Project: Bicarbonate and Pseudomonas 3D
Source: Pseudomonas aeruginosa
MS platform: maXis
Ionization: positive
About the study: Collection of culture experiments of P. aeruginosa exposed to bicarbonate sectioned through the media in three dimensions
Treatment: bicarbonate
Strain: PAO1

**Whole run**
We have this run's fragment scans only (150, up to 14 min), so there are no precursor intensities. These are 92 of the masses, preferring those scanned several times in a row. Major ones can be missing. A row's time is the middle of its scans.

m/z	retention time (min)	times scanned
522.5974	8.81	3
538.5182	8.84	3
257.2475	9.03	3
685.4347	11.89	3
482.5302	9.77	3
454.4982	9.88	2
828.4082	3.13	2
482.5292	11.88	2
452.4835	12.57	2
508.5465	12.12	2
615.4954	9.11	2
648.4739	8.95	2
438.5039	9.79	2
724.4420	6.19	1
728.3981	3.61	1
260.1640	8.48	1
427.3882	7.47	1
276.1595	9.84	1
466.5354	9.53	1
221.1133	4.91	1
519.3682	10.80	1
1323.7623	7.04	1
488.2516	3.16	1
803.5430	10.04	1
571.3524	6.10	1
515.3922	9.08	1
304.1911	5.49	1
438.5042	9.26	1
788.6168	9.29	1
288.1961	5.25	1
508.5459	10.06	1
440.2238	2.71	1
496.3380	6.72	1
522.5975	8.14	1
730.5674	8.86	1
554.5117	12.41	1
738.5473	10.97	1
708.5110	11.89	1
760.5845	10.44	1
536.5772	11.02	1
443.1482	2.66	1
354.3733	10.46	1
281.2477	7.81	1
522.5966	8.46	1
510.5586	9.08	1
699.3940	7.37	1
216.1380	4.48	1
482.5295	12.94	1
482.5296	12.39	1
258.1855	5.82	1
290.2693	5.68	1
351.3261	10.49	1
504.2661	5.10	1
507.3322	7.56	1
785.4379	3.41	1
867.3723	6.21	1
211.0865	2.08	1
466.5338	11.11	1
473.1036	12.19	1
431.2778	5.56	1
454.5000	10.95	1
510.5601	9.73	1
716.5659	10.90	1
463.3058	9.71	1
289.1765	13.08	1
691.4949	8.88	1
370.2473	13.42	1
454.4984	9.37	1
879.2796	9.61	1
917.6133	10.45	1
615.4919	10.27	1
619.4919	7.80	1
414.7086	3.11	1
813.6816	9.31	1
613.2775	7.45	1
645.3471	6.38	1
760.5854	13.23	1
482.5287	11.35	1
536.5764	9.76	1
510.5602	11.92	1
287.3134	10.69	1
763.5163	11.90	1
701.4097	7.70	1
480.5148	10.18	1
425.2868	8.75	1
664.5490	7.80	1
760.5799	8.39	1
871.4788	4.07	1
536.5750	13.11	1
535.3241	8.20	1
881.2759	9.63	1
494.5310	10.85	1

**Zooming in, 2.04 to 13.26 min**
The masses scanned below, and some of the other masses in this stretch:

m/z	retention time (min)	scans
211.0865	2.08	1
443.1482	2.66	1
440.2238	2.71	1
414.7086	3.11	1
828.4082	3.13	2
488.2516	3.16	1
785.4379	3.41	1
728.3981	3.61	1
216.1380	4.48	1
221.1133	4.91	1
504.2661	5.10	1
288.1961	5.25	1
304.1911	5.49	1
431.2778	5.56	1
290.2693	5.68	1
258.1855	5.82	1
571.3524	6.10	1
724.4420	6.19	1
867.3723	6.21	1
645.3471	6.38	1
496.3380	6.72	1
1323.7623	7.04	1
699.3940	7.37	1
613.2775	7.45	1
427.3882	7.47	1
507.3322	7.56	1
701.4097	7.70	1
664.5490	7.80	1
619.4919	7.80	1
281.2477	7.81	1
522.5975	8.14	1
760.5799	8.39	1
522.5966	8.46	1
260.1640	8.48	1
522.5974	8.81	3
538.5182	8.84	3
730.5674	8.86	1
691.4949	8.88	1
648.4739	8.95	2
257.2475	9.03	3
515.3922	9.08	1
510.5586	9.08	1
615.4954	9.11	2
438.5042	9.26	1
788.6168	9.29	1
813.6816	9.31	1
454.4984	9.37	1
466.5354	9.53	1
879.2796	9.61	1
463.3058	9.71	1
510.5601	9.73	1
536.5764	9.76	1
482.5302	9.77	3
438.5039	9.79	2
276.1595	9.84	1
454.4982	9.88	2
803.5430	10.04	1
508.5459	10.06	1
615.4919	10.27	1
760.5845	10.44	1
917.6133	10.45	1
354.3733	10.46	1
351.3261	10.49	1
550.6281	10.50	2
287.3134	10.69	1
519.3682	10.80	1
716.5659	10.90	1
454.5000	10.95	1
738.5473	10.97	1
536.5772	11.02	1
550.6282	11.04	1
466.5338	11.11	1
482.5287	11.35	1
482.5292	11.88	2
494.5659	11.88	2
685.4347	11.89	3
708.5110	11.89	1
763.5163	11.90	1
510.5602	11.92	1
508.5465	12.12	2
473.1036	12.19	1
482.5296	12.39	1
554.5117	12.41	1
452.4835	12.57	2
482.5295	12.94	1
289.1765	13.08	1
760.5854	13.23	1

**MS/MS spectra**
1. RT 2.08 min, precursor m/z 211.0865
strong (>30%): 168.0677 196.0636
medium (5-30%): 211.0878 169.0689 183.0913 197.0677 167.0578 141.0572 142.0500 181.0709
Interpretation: C13H11N2O+; most likely C13H10N2O as [M+H]+. No structure assigned. This scan alone may not settle the call. Estimated probability 0.89.
Assigned peaks: 168.0677 C11H8N2+•; 183.0913 C12H11N2+ loss of CO; 196.0636 C12H8N2O+•; 211.0878 precursor
Ranked candidates: Pyocyanin, C[n+]1c2ccccc2nc2c([O-])cccc21 as [M+H]+ (8%); 1-Methoxyphenazine, COc1cccc2nc3ccccc3nc12 as [M+H]+ (6%); C[n+]1c2ccccc2nc2cc(O)ccc21 as [M]+ (5%); other (81%)

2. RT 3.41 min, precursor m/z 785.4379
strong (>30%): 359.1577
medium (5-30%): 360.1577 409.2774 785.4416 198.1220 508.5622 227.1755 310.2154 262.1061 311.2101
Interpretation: C35H61N8O12+; most likely C35H60N8O12 as [M+H]+. No structure assigned. This scan alone may not settle the call. Estimated probability 0.88.
Assigned peaks: 227.1755 C12H23N2O2+; 310.2154 C21H28NO+; 311.2101 C20H27N2O+; 785.4416 precursor

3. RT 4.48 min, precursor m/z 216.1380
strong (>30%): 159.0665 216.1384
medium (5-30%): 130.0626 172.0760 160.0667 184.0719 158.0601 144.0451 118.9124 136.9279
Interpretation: C14H18NO+; most likely C14H17NO as [M+H]+. No structure assigned. Estimated probability 0.94. Likely class: Quinolines and derivatives.
Assigned peaks: 144.0451 C9H6NO+ loss of C5H12; 158.0601 C10H8NO+ loss of C4H10; 159.0665 C10H9NO+•; 172.0760 C11H10NO+ loss of C3H8; 216.1384 precursor
Ranked candidates for C14H17NO [M+H]+: Pseudane V, CCCCCc1cc(=O)c2ccccc2[nH]1 (14%); 2-isopentylquinoline-4-one, CC(C)CCc1cc(=O)c2ccccc2[nH]1 (5%); other (81%)

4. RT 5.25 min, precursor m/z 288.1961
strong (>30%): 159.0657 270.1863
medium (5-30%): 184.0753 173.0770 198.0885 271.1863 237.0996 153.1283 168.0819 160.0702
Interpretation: Tentative composition C18H26NO2+. Much of the strong signal is not assigned to this ion.

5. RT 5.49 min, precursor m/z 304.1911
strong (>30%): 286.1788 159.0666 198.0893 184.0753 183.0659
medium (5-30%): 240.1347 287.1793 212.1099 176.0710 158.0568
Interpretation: Neutral losses: H2O to 286.1788.

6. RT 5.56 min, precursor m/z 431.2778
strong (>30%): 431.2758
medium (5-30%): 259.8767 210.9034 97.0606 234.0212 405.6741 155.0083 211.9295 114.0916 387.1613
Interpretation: Tentative composition C24H40NaO5+. This ion alone may not settle the call. Much of the strong signal is not assigned to this ion.

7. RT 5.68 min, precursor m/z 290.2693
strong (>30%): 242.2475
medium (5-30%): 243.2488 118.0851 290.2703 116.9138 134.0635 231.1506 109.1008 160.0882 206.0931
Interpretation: C16H36NO3+; most likely C16H35NO3 as [M+H]+. No structure assigned. Estimated probability 0.71.
Assigned peaks: 109.1008 C8H13+; 118.0851 C5H12NO2+; 242.2475 C15H32NO+ loss of CH4O2; 290.2703 precursor

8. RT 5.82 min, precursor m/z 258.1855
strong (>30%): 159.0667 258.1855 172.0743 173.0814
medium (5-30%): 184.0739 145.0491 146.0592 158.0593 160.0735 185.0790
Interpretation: C17H24NO+; most likely C17H23NO as [M+H]+. No structure assigned. Estimated probability 0.83.
Assigned peaks: 146.0592 C9H8NO+; 158.0593 C10H8NO+; 159.0667 C10H9NO+•; 172.0743 C11H10NO+ loss of C6H14; 258.1855 precursor
Ranked candidates for C17H23NO [M+H]+: 2-n-octyl-4-hydroxyquinoline, CCCCCCCCc1cc(=O)c2ccccc2[nH]1 (18%); 2-(4-methylheptyl)-1H-quinolin-4-one, CCCC(C)CCCc1cc(=O)c2ccccc2[nH]1 (3%); other (79%)

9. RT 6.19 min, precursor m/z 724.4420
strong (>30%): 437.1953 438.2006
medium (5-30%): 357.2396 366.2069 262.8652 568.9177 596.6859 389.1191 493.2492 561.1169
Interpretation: Ranked ion formulas (unconfirmed): C35H67NO12P+ 0.11; C42H62NO9+ 0.10.

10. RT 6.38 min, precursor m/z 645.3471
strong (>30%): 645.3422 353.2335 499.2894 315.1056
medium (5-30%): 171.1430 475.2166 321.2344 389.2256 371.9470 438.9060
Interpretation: Tentative composition C30H54NaO13+. This scan alone may not settle the call. Much of the strong signal is not assigned to this ion.

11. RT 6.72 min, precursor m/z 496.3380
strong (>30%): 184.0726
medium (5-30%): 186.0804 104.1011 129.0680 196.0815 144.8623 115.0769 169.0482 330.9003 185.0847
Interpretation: Tentative composition C24H51NO7P+. This scan alone may not settle the call.

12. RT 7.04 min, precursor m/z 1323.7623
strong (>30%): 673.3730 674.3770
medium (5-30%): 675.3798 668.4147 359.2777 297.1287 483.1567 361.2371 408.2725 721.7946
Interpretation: Tentative composition C64H116NaO26+. This ion alone may not settle the call. Much of the strong signal is not assigned to this ion.

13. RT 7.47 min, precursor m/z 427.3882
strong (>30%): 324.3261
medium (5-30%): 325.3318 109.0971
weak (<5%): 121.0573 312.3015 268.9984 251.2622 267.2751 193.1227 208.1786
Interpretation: C25H51N2O3+; most likely C25H50N2O3 as [M+H]+. No structure assigned. Estimated probability 0.75. Likely class: Carboxylic acids and derivatives.
Assigned peaks: 193.1227 C12H17O2+; 324.3261 C21H42NO+
Ranked candidates for C25H50N2O3 [M+H]+: carboxymethyl-dimethyl-[3-(octadecanoylamino)propyl]azanium, CCCCCCCCCCCCCCCCCC(=O)NCCC[N+](C)(C)CC(=O)[O-] (38%); CC(C)CCCCCCCCCCCCCCC(=O)NCCC[N+](C)(C)CC(=O)[O-] (6%); other (56%)

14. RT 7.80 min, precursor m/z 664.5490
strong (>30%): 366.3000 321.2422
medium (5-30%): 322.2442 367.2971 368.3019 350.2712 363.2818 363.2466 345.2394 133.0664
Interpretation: Tentative composition C40H74NO6+. This scan alone may not settle the call. Estimated probability 0.81.
Assigned peaks: 321.2422 C20H33O3+; 345.2394 C22H33O3+; 366.3000 C22H40NO3+

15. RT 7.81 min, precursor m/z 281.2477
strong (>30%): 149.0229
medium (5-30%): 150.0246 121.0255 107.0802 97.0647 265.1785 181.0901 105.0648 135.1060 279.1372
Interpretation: Tentative composition C18H33O2+. This scan alone may not settle the call. Much of the strong signal is not assigned to this ion.

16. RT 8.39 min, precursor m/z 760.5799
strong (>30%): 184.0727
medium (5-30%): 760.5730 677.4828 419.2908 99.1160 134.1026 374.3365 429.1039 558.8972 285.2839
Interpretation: A weak lead: PC 34:1, C42H82NO8P, [M+H]+. This scan alone may not settle the call. Estimated probability 0.67.
Assigned peaks: 99.1160 C7H15+; 184.0727 C5H15NO4P+; 419.2908 C22H44O5P+

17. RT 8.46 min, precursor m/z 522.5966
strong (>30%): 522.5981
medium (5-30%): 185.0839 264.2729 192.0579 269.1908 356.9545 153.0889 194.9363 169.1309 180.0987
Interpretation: Tentative composition C36H76N+. Much of the strong signal is not assigned to this ion.

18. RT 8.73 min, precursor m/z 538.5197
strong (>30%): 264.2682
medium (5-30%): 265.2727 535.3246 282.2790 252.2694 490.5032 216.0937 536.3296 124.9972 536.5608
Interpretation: Level 3: Cer 18:1;O2/16:0 | C34H67NO3 | [M+H]+. Double-bond positions are not determined.
Assigned peaks: 252.2694 C17H34N+; 264.2682 C18H34N+; 282.2790 C18H36NO+

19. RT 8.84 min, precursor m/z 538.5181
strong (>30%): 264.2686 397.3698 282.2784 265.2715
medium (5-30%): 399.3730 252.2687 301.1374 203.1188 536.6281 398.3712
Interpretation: The fragments point to ceramide: Cer 18:1;O2/16:0, C34H67NO3, [M+H]+.
Assigned peaks: 252.2687 C17H34N+; 264.2686 C18H34N+; 282.2784 C18H36NO+; 397.3698 C25H49O3+

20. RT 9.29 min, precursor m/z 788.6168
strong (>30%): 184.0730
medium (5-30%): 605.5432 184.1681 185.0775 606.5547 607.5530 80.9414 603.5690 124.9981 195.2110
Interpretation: phosphatidylcholine; PC 36:1; C44H86NO8P; [M+H]+.
Assigned peaks: 184.0730 C5H15NO4P+; 184.1681 C11H22NO+; 195.2110 C14H27+; 603.5690 C40H75O3+; 606.5547 C35H77NO4P+

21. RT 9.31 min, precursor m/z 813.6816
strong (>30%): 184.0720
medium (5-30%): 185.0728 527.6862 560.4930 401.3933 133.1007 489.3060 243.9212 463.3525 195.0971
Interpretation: sphingomyelin; SM 42:2;O2; C47H93N2O6P; [M+H]+.
Assigned peaks: 133.1007 C10H13+; 184.0720 C5H15NO4P+; 463.3525 C25H52O5P+; 489.3060 C24H46N2O6P+

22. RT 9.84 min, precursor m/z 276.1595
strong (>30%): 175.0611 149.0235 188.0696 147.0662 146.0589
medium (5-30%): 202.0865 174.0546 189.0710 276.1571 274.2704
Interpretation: C16H22NO3+; most likely C16H21NO3 as [M+H]+. No structure assigned. Estimated probability 0.93.
Assigned peaks: 146.0589 C9H8NO+; 149.0235 C8H5O3+; 174.0546 C10H8NO2+; 175.0611 C10H9NO2+•; 188.0696 C11H10NO2+ loss of C5H12O; 202.0865 C12H12NO2+ loss of C4H10O; 276.1571 precursor

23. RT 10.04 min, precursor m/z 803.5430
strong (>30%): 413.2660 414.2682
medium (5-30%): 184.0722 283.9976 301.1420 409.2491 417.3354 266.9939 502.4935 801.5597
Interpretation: The ion is C48H76NaO8+. Estimated probability 0.97.

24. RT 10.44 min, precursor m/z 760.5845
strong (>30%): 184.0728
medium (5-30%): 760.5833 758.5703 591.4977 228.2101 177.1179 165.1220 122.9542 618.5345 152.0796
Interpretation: Fragments are those of a phosphatidylcholine. Mass fits PC 34:1, C42H82NO8P, as [M+H]+. Only the total of carbons and double bonds is known.
Assigned peaks: 184.0728 C5H15NO4P+; 591.4977 C37H67O5+; 760.5833 precursor

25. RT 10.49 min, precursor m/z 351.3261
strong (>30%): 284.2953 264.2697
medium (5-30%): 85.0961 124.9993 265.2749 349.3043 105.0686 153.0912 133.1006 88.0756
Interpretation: Small ions: 133.1006 C10H13+, 88.0756 C4H10NO+.

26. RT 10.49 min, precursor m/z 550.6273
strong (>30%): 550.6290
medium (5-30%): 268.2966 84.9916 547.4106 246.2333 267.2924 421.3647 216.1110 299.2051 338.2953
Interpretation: Tentative composition C38H80N+. Much of the strong signal is not assigned to this ion.

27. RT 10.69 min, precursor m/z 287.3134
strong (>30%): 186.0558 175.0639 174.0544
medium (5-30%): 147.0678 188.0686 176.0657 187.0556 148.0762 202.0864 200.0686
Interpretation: No annotation.

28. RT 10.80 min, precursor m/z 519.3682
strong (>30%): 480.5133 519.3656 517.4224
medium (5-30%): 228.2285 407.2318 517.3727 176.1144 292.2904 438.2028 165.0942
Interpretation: Tentative composition C31H51O6+. Much of the strong signal is not assigned to this ion.

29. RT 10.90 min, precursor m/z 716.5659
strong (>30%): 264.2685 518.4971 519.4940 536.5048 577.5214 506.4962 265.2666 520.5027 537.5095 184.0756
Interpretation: Neutral losses: C6H12O6 to 536.5048.

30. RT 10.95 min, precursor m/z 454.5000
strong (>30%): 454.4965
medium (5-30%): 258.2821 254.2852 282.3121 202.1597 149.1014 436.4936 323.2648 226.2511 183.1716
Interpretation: Tentative composition C30H64NO+. This scan alone may not settle the call. Much of the strong signal is not assigned to this ion.

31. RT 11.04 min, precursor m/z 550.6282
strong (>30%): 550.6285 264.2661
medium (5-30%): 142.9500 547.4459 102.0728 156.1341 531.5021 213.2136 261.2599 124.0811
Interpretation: Tentative composition C38H80N+. Much of the strong signal is not assigned to this ion.

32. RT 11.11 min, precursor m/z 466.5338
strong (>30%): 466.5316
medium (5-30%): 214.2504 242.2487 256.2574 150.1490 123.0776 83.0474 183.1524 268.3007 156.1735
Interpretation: Tentative composition C32H68N+.

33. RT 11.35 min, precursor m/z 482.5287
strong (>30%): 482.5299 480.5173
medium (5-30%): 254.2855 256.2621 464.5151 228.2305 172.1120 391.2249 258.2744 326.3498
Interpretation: Tentative composition C32H68NO+. This scan alone may not settle the call.

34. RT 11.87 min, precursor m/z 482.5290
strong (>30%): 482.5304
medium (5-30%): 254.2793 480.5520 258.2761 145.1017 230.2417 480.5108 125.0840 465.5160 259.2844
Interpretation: The ion is C32H68NO+. This scan alone may not settle the call.

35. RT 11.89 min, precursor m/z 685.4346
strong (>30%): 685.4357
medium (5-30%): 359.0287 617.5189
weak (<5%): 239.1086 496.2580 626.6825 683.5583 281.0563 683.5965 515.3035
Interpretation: The ion is C42H63NaO4P+. This ion alone may not settle the call.

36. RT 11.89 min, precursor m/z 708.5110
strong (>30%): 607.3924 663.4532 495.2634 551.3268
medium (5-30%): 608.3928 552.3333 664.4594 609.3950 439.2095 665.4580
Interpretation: Neutral losses: C2H7N to 663.4532.

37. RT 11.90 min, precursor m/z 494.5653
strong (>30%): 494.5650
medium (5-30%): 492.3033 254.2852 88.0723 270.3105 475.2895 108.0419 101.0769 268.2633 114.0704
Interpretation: Tentative composition C34H72N+.

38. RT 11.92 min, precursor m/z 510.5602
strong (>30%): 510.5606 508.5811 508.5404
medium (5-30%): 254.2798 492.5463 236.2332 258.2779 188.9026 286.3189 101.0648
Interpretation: Tentative composition C34H72NO+.

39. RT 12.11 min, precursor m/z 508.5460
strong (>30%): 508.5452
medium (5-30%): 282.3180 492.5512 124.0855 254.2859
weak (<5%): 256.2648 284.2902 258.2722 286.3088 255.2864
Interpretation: Tentative composition C34H70NO+.

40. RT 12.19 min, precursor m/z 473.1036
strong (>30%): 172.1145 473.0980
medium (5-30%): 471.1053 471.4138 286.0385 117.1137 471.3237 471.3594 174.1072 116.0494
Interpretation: Small ions: 117.1137 C4H13N4+, 116.0494 C8H6N+.

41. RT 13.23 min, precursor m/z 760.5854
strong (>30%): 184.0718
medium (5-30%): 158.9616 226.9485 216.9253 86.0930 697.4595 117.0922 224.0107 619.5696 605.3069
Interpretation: The ion is C42H83NO8P+. Estimated probability 0.99.
Assigned peaks: 184.0718 C5H15NO4P+; 224.0107 C9H7NO4P+; 619.5696 C40H75O4+

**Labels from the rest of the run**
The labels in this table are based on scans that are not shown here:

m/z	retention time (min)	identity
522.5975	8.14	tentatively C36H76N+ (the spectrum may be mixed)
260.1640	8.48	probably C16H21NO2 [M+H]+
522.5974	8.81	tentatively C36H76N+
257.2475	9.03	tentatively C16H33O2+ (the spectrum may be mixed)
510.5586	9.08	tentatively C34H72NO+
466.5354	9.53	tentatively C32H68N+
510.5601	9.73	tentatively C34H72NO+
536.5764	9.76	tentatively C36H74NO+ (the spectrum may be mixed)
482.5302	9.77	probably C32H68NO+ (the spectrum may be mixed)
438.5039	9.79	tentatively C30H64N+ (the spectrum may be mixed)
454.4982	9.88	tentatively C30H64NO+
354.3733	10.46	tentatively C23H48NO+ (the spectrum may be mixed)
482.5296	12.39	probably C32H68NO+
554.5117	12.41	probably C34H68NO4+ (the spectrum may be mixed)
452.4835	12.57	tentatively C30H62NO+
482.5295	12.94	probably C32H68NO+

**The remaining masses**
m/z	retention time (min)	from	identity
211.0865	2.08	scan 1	probably C13H10N2O [M+H]+
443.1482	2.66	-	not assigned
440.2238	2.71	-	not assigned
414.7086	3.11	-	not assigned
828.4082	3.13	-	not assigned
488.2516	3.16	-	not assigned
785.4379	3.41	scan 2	probably C35H60N8O12 [M+H]+
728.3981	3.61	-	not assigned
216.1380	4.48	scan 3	probably C14H17NO [M+H]+
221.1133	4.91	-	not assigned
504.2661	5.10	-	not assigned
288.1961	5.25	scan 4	tentatively C18H26NO2+ (the spectrum may be mixed)
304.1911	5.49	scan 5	not assigned
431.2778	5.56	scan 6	tentatively C24H40NaO5+ (the spectrum may be mixed)
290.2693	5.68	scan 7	probably C16H35NO3 [M+H]+
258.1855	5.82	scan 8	probably C17H23NO [M+H]+
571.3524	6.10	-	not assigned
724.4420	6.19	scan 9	not assigned
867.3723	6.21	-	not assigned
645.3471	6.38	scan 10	tentatively C30H54NaO13+ (the spectrum may be mixed)
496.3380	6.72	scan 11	tentatively C24H51NO7P+
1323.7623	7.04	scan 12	tentatively C64H116NaO26+ (the spectrum may be mixed)
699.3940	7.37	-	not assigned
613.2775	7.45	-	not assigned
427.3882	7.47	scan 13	probably C25H50N2O3 [M+H]+
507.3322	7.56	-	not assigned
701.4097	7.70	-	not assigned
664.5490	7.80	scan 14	tentatively C40H74NO6+
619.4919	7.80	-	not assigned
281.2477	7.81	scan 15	tentatively C18H33O2+ (the spectrum may be mixed)
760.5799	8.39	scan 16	tentatively PC 34:1, C42H82NO8P [M+H]+
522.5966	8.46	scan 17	tentatively C36H76N+ (the spectrum may be mixed)
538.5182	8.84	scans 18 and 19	Cer 18:1;O2/16:0, C34H67NO3 [M+H]+
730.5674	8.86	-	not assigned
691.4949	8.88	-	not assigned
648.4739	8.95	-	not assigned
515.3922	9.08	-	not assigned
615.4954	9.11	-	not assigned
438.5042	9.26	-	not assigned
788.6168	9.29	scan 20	PC 36:1, C44H86NO8P [M+H]+
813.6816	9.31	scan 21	SM 42:2;O2, C47H93N2O6P [M+H]+
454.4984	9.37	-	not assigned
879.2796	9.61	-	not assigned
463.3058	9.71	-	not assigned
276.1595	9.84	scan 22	probably C16H21NO3 [M+H]+
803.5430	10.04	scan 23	C48H76NaO8+
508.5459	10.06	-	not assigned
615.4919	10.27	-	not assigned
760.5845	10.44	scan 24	PC 34:1, C42H82NO8P [M+H]+
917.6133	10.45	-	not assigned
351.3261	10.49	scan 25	not assigned
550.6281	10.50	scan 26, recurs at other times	tentatively C38H80N+ (the spectrum may be mixed) (perhaps background, or a peak's tail)
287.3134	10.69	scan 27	not assigned
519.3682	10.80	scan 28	tentatively C31H51O6+ (the spectrum may be mixed)
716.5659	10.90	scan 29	not assigned
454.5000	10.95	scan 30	tentatively C30H64NO+ (the spectrum may be mixed)
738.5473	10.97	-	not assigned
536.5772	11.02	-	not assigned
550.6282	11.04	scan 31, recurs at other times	tentatively C38H80N+ (the spectrum may be mixed) (perhaps background, or a peak's tail)
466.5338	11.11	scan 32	tentatively C32H68N+
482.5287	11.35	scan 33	tentatively C32H68NO+
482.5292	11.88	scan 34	probably C32H68NO+
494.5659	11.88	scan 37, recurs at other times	tentatively C34H72N+ (perhaps background, or a peak's tail)
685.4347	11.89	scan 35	probably C42H63NaO4P+
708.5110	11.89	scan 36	not assigned
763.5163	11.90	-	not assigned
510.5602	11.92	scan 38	tentatively C34H72NO+
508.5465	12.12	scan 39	tentatively C34H70NO+
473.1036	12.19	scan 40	not assigned
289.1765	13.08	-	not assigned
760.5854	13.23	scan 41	C42H83NO8P+